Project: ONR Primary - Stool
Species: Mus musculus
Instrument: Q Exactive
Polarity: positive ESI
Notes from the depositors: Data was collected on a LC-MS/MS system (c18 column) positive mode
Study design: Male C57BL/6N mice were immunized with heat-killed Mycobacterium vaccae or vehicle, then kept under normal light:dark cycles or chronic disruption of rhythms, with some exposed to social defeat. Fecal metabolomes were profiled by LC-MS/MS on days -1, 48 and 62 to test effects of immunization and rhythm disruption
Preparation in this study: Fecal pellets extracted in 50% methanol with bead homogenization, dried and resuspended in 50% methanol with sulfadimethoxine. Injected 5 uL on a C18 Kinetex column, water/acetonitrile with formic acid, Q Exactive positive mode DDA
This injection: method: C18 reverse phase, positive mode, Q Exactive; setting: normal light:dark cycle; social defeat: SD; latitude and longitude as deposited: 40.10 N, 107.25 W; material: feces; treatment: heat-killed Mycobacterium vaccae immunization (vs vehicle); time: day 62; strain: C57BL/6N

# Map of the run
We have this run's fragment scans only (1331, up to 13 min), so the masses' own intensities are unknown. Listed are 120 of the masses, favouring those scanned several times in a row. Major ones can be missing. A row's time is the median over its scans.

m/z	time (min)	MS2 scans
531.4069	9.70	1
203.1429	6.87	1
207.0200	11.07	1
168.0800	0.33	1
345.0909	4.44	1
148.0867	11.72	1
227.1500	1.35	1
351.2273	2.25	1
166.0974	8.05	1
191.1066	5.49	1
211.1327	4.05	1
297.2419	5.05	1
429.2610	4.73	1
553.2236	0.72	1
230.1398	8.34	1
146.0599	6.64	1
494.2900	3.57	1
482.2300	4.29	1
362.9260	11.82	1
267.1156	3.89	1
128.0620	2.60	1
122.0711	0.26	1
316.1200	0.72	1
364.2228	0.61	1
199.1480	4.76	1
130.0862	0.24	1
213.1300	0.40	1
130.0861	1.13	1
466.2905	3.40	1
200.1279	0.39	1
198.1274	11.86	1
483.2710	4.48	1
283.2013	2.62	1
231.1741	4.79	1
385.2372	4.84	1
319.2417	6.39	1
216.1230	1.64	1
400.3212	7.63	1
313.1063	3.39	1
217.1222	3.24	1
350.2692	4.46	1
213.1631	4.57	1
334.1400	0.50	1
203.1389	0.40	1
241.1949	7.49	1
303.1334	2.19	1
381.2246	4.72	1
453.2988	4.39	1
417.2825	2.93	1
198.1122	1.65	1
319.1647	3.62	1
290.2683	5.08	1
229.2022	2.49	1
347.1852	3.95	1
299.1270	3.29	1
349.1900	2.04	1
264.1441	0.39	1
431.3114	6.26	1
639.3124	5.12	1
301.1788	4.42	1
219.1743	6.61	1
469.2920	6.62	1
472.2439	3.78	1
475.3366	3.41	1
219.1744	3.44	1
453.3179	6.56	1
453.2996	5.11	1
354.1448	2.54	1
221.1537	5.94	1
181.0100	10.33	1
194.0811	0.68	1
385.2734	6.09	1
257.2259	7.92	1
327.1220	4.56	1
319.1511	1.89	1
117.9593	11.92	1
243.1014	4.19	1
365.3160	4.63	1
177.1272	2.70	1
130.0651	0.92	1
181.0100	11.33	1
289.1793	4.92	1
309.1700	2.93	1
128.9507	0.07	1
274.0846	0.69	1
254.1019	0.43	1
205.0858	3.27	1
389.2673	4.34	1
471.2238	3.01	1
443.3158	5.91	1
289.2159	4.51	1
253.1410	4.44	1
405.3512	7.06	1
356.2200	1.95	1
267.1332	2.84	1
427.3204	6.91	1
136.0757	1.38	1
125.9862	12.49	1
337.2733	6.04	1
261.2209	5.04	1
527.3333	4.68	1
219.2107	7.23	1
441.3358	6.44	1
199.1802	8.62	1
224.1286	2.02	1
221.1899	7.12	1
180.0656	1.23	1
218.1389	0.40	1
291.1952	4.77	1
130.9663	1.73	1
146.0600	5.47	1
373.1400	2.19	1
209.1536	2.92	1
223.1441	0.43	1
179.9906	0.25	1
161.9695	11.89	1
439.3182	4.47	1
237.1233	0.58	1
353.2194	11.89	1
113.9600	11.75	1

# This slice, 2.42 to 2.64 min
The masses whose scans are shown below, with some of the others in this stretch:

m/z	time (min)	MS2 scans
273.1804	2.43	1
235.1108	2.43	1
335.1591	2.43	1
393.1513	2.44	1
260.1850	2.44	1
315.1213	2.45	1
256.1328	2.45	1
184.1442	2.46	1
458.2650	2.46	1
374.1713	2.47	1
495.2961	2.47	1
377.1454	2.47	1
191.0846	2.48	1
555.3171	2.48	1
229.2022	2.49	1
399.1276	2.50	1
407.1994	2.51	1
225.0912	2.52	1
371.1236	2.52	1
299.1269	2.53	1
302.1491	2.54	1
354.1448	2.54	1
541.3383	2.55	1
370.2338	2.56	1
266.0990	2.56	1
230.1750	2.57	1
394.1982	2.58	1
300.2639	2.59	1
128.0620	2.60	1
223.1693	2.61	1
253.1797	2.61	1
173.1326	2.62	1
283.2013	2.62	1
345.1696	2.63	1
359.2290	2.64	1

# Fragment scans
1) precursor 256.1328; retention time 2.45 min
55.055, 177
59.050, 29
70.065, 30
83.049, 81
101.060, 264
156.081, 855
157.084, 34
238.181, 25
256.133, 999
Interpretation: C16H18NO2+; most likely C16H18NO2 as [M]+. No structure assigned. Class: Pyridines and derivatives.
Peaks:
256.133 precursor
156.081 C11H10N+ loss of C5H8O2
101.060 C5H9O2+ loss of C11H9N
83.049 C5H7O+ loss of C11H11NO
55.055 C4H7+
Possible structures for C16H18NO2 [M]+ (probability):
O=C(O)CCCC[n+]1ccc(-c2ccccc2)cc1 (in silico): 18%
O=C(O)CCCC[n+]1cccc(-c2ccccc2)c1 (in silico): 3%
not listed: 79%

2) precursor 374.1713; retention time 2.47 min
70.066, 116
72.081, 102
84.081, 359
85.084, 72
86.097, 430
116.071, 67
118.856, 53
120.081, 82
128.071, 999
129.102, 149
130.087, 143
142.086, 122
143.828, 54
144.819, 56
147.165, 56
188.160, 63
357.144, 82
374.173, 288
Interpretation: Tentative composition C19H24N3O5+.
Peaks:
374.173 precursor
357.144 C19H21N2O5+ loss of NH3
142.086 C7H12NO2+
130.087 C6H12NO2+
129.102 C6H13N2O+
128.071 C6H10NO2+
120.081 C8H10N+
116.071 C5H10NO2+
86.097 C5H12N+
84.081 C5H10N+
72.081 C4H10N+
70.066 C4H8N+

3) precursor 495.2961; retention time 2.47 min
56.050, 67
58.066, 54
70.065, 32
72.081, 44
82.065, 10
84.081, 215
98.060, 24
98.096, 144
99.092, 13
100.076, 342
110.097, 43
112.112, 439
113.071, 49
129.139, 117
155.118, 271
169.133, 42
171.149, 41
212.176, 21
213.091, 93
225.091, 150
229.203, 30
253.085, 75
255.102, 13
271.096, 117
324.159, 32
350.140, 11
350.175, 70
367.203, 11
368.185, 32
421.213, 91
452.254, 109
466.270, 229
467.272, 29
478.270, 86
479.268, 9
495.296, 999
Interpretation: C28H39N4O4+; most likely C28H38N4O4 as [M+H]+. No structure assigned. Class: Macrolactams.
Peaks:
495.296 precursor
478.270 C28H36N3O4+ loss of NH3
466.270 C27H36N3O4+ loss of CH3N
452.254 C26H34N3O4+ loss of C2H5N
421.213 C25H29N2O4+ loss of C3H10N2
368.185 C22H26NO4+ loss of C6H13N3
350.175 C22H24NO3+ loss of C6H15N3O
324.159 C20H22NO3+ loss of C8H17N3O
271.096 C16H15O4+
253.085 C16H13O3+
229.203 C11H25N4O+
225.091 C15H13O2+
213.091 C14H13O2+
212.176 C11H22N3O+
171.149 C9H19N2O+
169.133 C9H17N2O+
155.118 C8H15N2O+
129.139 C7H17N2+
113.071 C5H9N2O+
112.112 C7H14N+
110.097 C7H12N+
100.076 C5H10NO+
98.096 C6H12N+
98.060 C5H8NO+
84.081 C5H10N+
72.081 C4H10N+
70.065 C4H8N+
58.066 C3H8N+
56.050 C3H6N+
Possible structures for C28H38N4O4 [M+H]+ (probability):
O=C1CC2NCCCNCCCCN(CCCN1)C(=O)CCc1ccc(O)c(c1)Oc1ccc2cc1 (in silico): 18%
not listed: 82%

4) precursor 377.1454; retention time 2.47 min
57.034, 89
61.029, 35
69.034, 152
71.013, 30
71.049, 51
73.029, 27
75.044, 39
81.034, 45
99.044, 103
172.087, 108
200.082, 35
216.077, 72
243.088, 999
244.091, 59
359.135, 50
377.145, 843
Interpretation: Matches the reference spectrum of Riboflavin. Formula C17H20N4O6, ion [M+H]+, structure C(O)C(O)C(O)C(O)Cn1c2nc(=O)nc(O)c-2nc2cc(C)c(C)cc21. Regioisomers cannot be ruled out by MS2. Class: Organoheterocyclic compounds > Pteridines and derivatives.
Peaks:
377.145 precursor
359.135 C17H19N4O5+ loss of H2O
243.088 C12H11N4O2+ (piece *n1c2nc(=O)nc(O)c-2nc2cc(C)c(C)cc21)
216.077 C11H10N3O2+ loss of C6H11NO4
200.082 C11H10N3O+ loss of C6H11NO5
172.087 C10H10N3+
99.044 C5H7O2+
81.034 C5H5O+
75.044 C3H7O2+
73.029 C3H5O2+
71.049 C4H7O+
71.013 C3H3O2+
69.034 C4H5O+
61.029 C2H5O2+
57.034 C3H5O+

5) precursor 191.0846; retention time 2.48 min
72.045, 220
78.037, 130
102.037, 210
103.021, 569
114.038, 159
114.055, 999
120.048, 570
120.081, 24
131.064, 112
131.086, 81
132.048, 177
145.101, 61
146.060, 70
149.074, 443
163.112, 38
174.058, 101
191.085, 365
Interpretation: C7H15N2O2S+; most likely C7H14N2O2S as [M+H]+. No structure assigned. Class: Carboxylic acids and derivatives.
Peaks:
191.085 precursor
174.058 C7H12NO2S+ loss of NH3
149.074 C5H13N2OS+ loss of C2H2O
132.048 C5H10NOS+ loss of C2H5NO
131.064 C5H11N2S+ loss of C2H4O2
120.048 C4H10NOS+ loss of C3H5NO
114.055 C5H8NO2+ loss of C2H7NS
114.038 C5H8NS+ loss of C2H7NO2
103.021 C4H7OS+ loss of C3H8N2O
102.037 C4H8NS+ loss of C3H7NO2
78.037 C2H8NS+ loss of C5H7NO2
72.045 C3H6NO+ loss of C4H9NOS
Possible structures for C7H14N2O2S [M+H]+ (probability):
S-[2-(3-aminopropanoylamino)ethyl] ethanethioate, CC(=O)SCCNC(=O)CCN: 38%
CC(=O)NCCC(=O)SCCN (in silico): 4%
not listed: 58%

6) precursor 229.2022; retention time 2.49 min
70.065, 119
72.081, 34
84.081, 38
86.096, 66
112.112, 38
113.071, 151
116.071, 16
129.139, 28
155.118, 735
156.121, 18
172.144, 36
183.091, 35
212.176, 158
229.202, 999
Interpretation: C11H25N4O+; most likely C11H24N4O as [M+H]+. No structure assigned.
Peaks:
229.202 precursor
212.176 C11H22N3O+ loss of NH3
172.144 C8H18N3O+ loss of C3H7N
155.118 C8H15N2O+ loss of C3H10N2
113.071 C5H9N2O+ loss of C6H16N2
112.112 C7H14N+ loss of C4H11N3O
86.096 C5H12N+ loss of C6H13N3O
84.081 C5H10N+ loss of C6H15N3O
72.081 C4H10N+ loss of C7H15N3O
70.065 C4H8N+ loss of C7H17N3O
Possible structures for C11H24N4O [M+H]+ (probability):
NCCCNCCCCN1CCCNC1=O (in silico): 15%
N-(3-aminopropyl)-N'-(3-isocyanatopropyl)butane-1,4-diamine, NCCCNCCCCNCCCN=C=O: 3%
not listed: 82%

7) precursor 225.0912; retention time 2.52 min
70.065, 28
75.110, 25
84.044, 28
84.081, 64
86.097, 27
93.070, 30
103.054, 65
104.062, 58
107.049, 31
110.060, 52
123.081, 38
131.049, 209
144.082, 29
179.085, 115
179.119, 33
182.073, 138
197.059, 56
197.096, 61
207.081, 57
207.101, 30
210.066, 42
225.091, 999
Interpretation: Precursor loses H2O to 207.081, CO to 197.096, C2H4 to 197.059, CH2O2 to 179.085. Low-mass fragments fit 107.049 C7H7O+, 103.054 C8H7+, 93.070 C7H9+, 86.097 C5H12N+, 84.081 C5H10N+, 70.065 C4H8N+. Possible markers: 84.081 (lysine or pipecolate immonium). No confident formula. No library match.

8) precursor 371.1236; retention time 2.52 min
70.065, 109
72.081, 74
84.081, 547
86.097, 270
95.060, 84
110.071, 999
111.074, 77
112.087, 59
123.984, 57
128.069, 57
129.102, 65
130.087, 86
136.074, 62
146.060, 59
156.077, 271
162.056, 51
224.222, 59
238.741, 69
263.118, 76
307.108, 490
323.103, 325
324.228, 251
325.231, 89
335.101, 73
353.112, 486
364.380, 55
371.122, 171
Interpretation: Tentative composition C19H19N2O6+. Another ion of the same compound would help confirm this.
Peaks:
371.122 precursor
353.112 C19H17N2O5+ loss of H2O
335.101 C19H15N2O4+ loss of 2 H2O
323.103 C18H15N2O4+ loss of CH4O2
307.108 C18H15N2O3+ loss of CH2O2 + H2O
263.118 C17H15N2O+ loss of C2H4O5
146.060 C9H8NO+
130.087 C6H12NO2+
95.060 C5H7N2+
86.097 C5H12N+
84.081 C5H10N+
72.081 C4H10N+
70.065 C4H8N+

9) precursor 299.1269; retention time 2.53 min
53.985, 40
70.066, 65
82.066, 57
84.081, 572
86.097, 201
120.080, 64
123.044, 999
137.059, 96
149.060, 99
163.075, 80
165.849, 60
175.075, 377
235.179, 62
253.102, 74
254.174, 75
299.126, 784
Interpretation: Low-mass fragments fit 123.044 C7H7O2+, 120.080 C8H10N+, 86.097 C5H12N+, 84.081 C5H10N+, 82.066 C5H8N+, 70.066 C4H8N+. Possible markers: 86.097 (leucine or isoleucine immonium), 84.081 (lysine or pipecolate immonium). No confident formula. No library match.

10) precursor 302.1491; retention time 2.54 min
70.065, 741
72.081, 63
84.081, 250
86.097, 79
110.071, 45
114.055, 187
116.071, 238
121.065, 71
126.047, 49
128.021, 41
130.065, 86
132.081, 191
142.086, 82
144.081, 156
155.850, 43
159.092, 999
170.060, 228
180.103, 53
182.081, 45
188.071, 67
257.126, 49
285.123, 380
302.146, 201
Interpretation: Likely trp-pro, NC(Cc1c[nH]c2ccccc12)C(=O)N1CCCC1C(=O)O or a close isomer (C16H19N3O3, [M+H]+). Class: Carboxylic acids and derivatives.
Peaks:
285.123 C16H17N2O3+ loss of NH3
188.071 C11H10NO2+ loss of C5H10N2O
182.081 C9H12NO3+ loss of C7H8N2
180.103 C10H14NO2+ loss of C6H6N2O
170.060 C11H8NO+ loss of C5H12N2O2
159.092 C10H11N2+ loss of C6H9NO3
144.081 C10H10N+ loss of C6H10N2O3
142.086 C7H12NO2+ loss of C9H8N2O
132.081 C9H10N+ loss of C7H10N2O3
130.065 C9H8N+ loss of C7H12N2O3
121.065 C8H9O+ loss of C8H11N3O2
116.071 C5H10NO2+ loss of C11H10N2O
114.055 C5H8NO2+ loss of C11H12N2O
110.071 C5H8N3+ loss of C11H12O3
86.097 C5H12N+
84.081 C5H10N+
72.081 C4H10N+
70.065 C4H8N+

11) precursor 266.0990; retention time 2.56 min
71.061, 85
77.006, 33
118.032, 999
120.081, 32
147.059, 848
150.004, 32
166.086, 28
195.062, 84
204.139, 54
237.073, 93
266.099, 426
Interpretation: C9H20N3O2S2+; most likely C9H19N3O2S2 as [M+H]+. No structure assigned. Class: Carboxylic acids and derivatives.
Peaks:
266.099 precursor
237.073 C8H17N2O2S2+ loss of CH3N
195.062 C6H15N2OS2+ loss of C3H5NO
147.059 C5H11N2OS+ loss of C4H9NOS
118.032 C4H8NOS+ loss of C5H12N2OS
71.061 C3H7N2+ loss of C6H13NO2S2
Possible structures for C9H19N3O2S2 [M+H]+ (probability):
CC(=O)NCCSSCCNC(=O)CCN (in silico): 21%
not listed: 79%

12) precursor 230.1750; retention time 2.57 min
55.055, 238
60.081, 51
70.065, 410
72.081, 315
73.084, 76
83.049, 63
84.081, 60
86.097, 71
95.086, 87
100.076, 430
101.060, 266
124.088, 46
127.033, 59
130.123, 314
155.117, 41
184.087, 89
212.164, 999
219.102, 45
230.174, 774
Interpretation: Ion formula C12H24NO3+; adduct and structure open.
Peaks:
230.174 precursor
212.164 C12H22NO2+ loss of H2O
130.123 C7H16NO+ loss of C5H8O2
101.060 C5H9O2+ loss of C7H15NO
100.076 C5H10NO+ loss of C7H14O2
95.086 C7H11+ loss of C5H13NO3
86.097 C5H12N+ loss of C7H12O3
84.081 C5H10N+ loss of C7H14O3
83.049 C5H7O+ loss of C7H17NO2
72.081 C4H10N+ loss of C8H14O3
70.065 C4H8N+ loss of C8H16O3
60.081 C3H10N+ loss of C9H14O3
55.055 C4H7+ loss of C8H17NO3

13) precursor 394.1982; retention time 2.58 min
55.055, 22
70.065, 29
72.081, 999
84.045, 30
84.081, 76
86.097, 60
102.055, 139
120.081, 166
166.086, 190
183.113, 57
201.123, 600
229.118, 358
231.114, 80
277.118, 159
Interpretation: Likely Val-Glu-Phe, CC(C)C(N)C(=O)NC(CCC(=O)O)C(=O)NC(Cc1ccccc1)C(=O)O or a close isomer (C19H27N3O6, [M+H]+). Class: Carboxylic acids and derivatives.
Peaks:
277.118 C14H17N2O4+ loss of C5H11NO2
231.114 C13H15N2O2+ loss of C6H13NO4
229.118 C10H17N2O4+ loss of C9H11NO2
201.123 C9H17N2O3+ loss of C10H11NO3
183.113 C9H15N2O2+
166.086 C9H12NO2+
120.081 C8H10N+
102.055 C4H8NO2+
86.097 C5H12N+
84.081 C5H10N+
72.081 C4H10N+

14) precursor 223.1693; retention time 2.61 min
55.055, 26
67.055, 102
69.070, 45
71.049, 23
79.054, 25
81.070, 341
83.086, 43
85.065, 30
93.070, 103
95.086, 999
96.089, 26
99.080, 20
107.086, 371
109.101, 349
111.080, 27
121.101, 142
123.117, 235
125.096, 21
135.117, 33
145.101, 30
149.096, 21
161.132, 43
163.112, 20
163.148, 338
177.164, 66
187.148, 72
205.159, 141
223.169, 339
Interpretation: Ion formula C14H23O2+; adduct and structure open.
Peaks:
223.169 precursor
205.159 C14H21O+ loss of H2O
187.148 C14H19+ loss of 2 H2O
177.164 C13H21+ loss of CH2O2
163.148 C12H19+ loss of C2H4O2
161.132 C12H17+ loss of C2H6O2
123.117 C9H15+ loss of C5H8O2
121.101 C9H13+ loss of C5H10O2
109.101 C8H13+ loss of C6H10O2
107.086 C8H11+ loss of C6H12O2
95.086 C7H11+ loss of C7H12O2
93.070 C7H9+ loss of C7H14O2
83.086 C6H11+ loss of C8H12O2
81.070 C6H9+ loss of C8H14O2
69.070 C5H9+ loss of C9H14O2
67.055 C5H7+ loss of C9H16O2

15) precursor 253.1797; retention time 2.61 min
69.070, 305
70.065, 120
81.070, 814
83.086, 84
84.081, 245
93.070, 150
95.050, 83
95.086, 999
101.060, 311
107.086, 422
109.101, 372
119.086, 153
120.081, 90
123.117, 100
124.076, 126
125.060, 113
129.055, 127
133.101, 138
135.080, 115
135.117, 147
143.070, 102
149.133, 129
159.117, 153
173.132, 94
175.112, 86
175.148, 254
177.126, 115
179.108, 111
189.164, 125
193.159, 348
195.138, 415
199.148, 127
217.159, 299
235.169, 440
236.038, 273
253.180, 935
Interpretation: Formula only (level 4): C15H24O3, [M+H]+.
Peaks:
253.180 precursor
235.169 C15H23O2+ loss of H2O
217.159 C15H21O+ loss of 2 H2O
199.148 C15H19+ loss of 3 H2O
195.138 C12H19O2+ loss of C3H6O
193.159 C13H21O+ loss of C2H4O2
189.164 C14H21+ loss of CH2O2 + H2O
175.148 C13H19+ loss of C2H6O3
175.112 C12H15O+
173.132 C13H17+
159.117 C12H15+
149.133 C11H17+ loss of C4H8O3
143.070 C7H11O3+ loss of C8H14
135.117 C10H15+ loss of C5H10O3
135.080 C9H11O+ loss of C6H14O2
133.101 C10H13+ loss of C5H12O3
129.055 C6H9O3+ loss of C9H16
125.060 C7H9O2+ loss of C8H16O
123.117 C9H15+ loss of C6H10O3
119.086 C9H11+ loss of C6H14O3
109.101 C8H13+ loss of C7H12O3
107.086 C8H11+ loss of C7H14O3
101.060 C5H9O2+ loss of C10H16O
95.086 C7H11+ loss of C8H14O3
95.050 C6H7O+ loss of C9H18O2
93.070 C7H9+ loss of C8H16O3
83.086 C6H11+ loss of C9H14O3
81.070 C6H9+ loss of C9H16O3
69.070 C5H9+ loss of C10H16O3

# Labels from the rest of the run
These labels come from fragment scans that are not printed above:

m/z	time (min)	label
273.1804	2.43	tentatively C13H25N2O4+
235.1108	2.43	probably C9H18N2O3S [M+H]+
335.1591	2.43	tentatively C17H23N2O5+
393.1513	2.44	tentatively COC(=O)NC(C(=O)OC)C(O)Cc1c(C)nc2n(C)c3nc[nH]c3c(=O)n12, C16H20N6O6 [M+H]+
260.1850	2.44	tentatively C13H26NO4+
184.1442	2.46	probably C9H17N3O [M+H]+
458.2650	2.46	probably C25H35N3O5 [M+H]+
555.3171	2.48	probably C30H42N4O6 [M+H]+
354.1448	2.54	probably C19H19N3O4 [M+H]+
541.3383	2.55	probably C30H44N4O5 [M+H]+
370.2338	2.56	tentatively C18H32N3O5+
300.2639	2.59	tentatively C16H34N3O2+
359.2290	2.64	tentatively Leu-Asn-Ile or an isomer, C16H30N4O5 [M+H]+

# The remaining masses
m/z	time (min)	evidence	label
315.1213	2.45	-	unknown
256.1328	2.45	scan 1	probably C16H18NO2 [M]+
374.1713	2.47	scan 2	tentatively C19H24N3O5+
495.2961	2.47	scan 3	probably C28H38N4O4 [M+H]+
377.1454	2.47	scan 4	putatively Riboflavin, C17H20N4O6 [M+H]+
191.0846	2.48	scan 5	probably C7H14N2O2S [M+H]+
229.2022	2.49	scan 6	probably C11H24N4O [M+H]+
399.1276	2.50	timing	probably [M+Na]+ of the molecule that gives 377.1454 (putatively Riboflavin)
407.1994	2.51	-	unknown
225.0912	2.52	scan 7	unknown
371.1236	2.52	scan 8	tentatively C19H19N2O6+
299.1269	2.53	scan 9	unknown
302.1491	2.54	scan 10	likely trp-pro or an isomer, C16H19N3O3 [M+H]+
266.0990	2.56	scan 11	probably C9H19N3O2S2 [M+H]+
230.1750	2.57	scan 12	C12H24NO3+
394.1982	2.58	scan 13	likely Val-Glu-Phe or an isomer, C19H27N3O6 [M+H]+
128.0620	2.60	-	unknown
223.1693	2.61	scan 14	C14H23O2+
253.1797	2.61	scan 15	probably C15H24O3 [M+H]+
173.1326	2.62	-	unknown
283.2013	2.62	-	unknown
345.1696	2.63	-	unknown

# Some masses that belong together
- At 2.47 min, 2 masses probably come from one molecule, putatively Riboflavin (C17H20N4O6): 377.1454 [M+H]+ and 399.1276 [M+Na]+.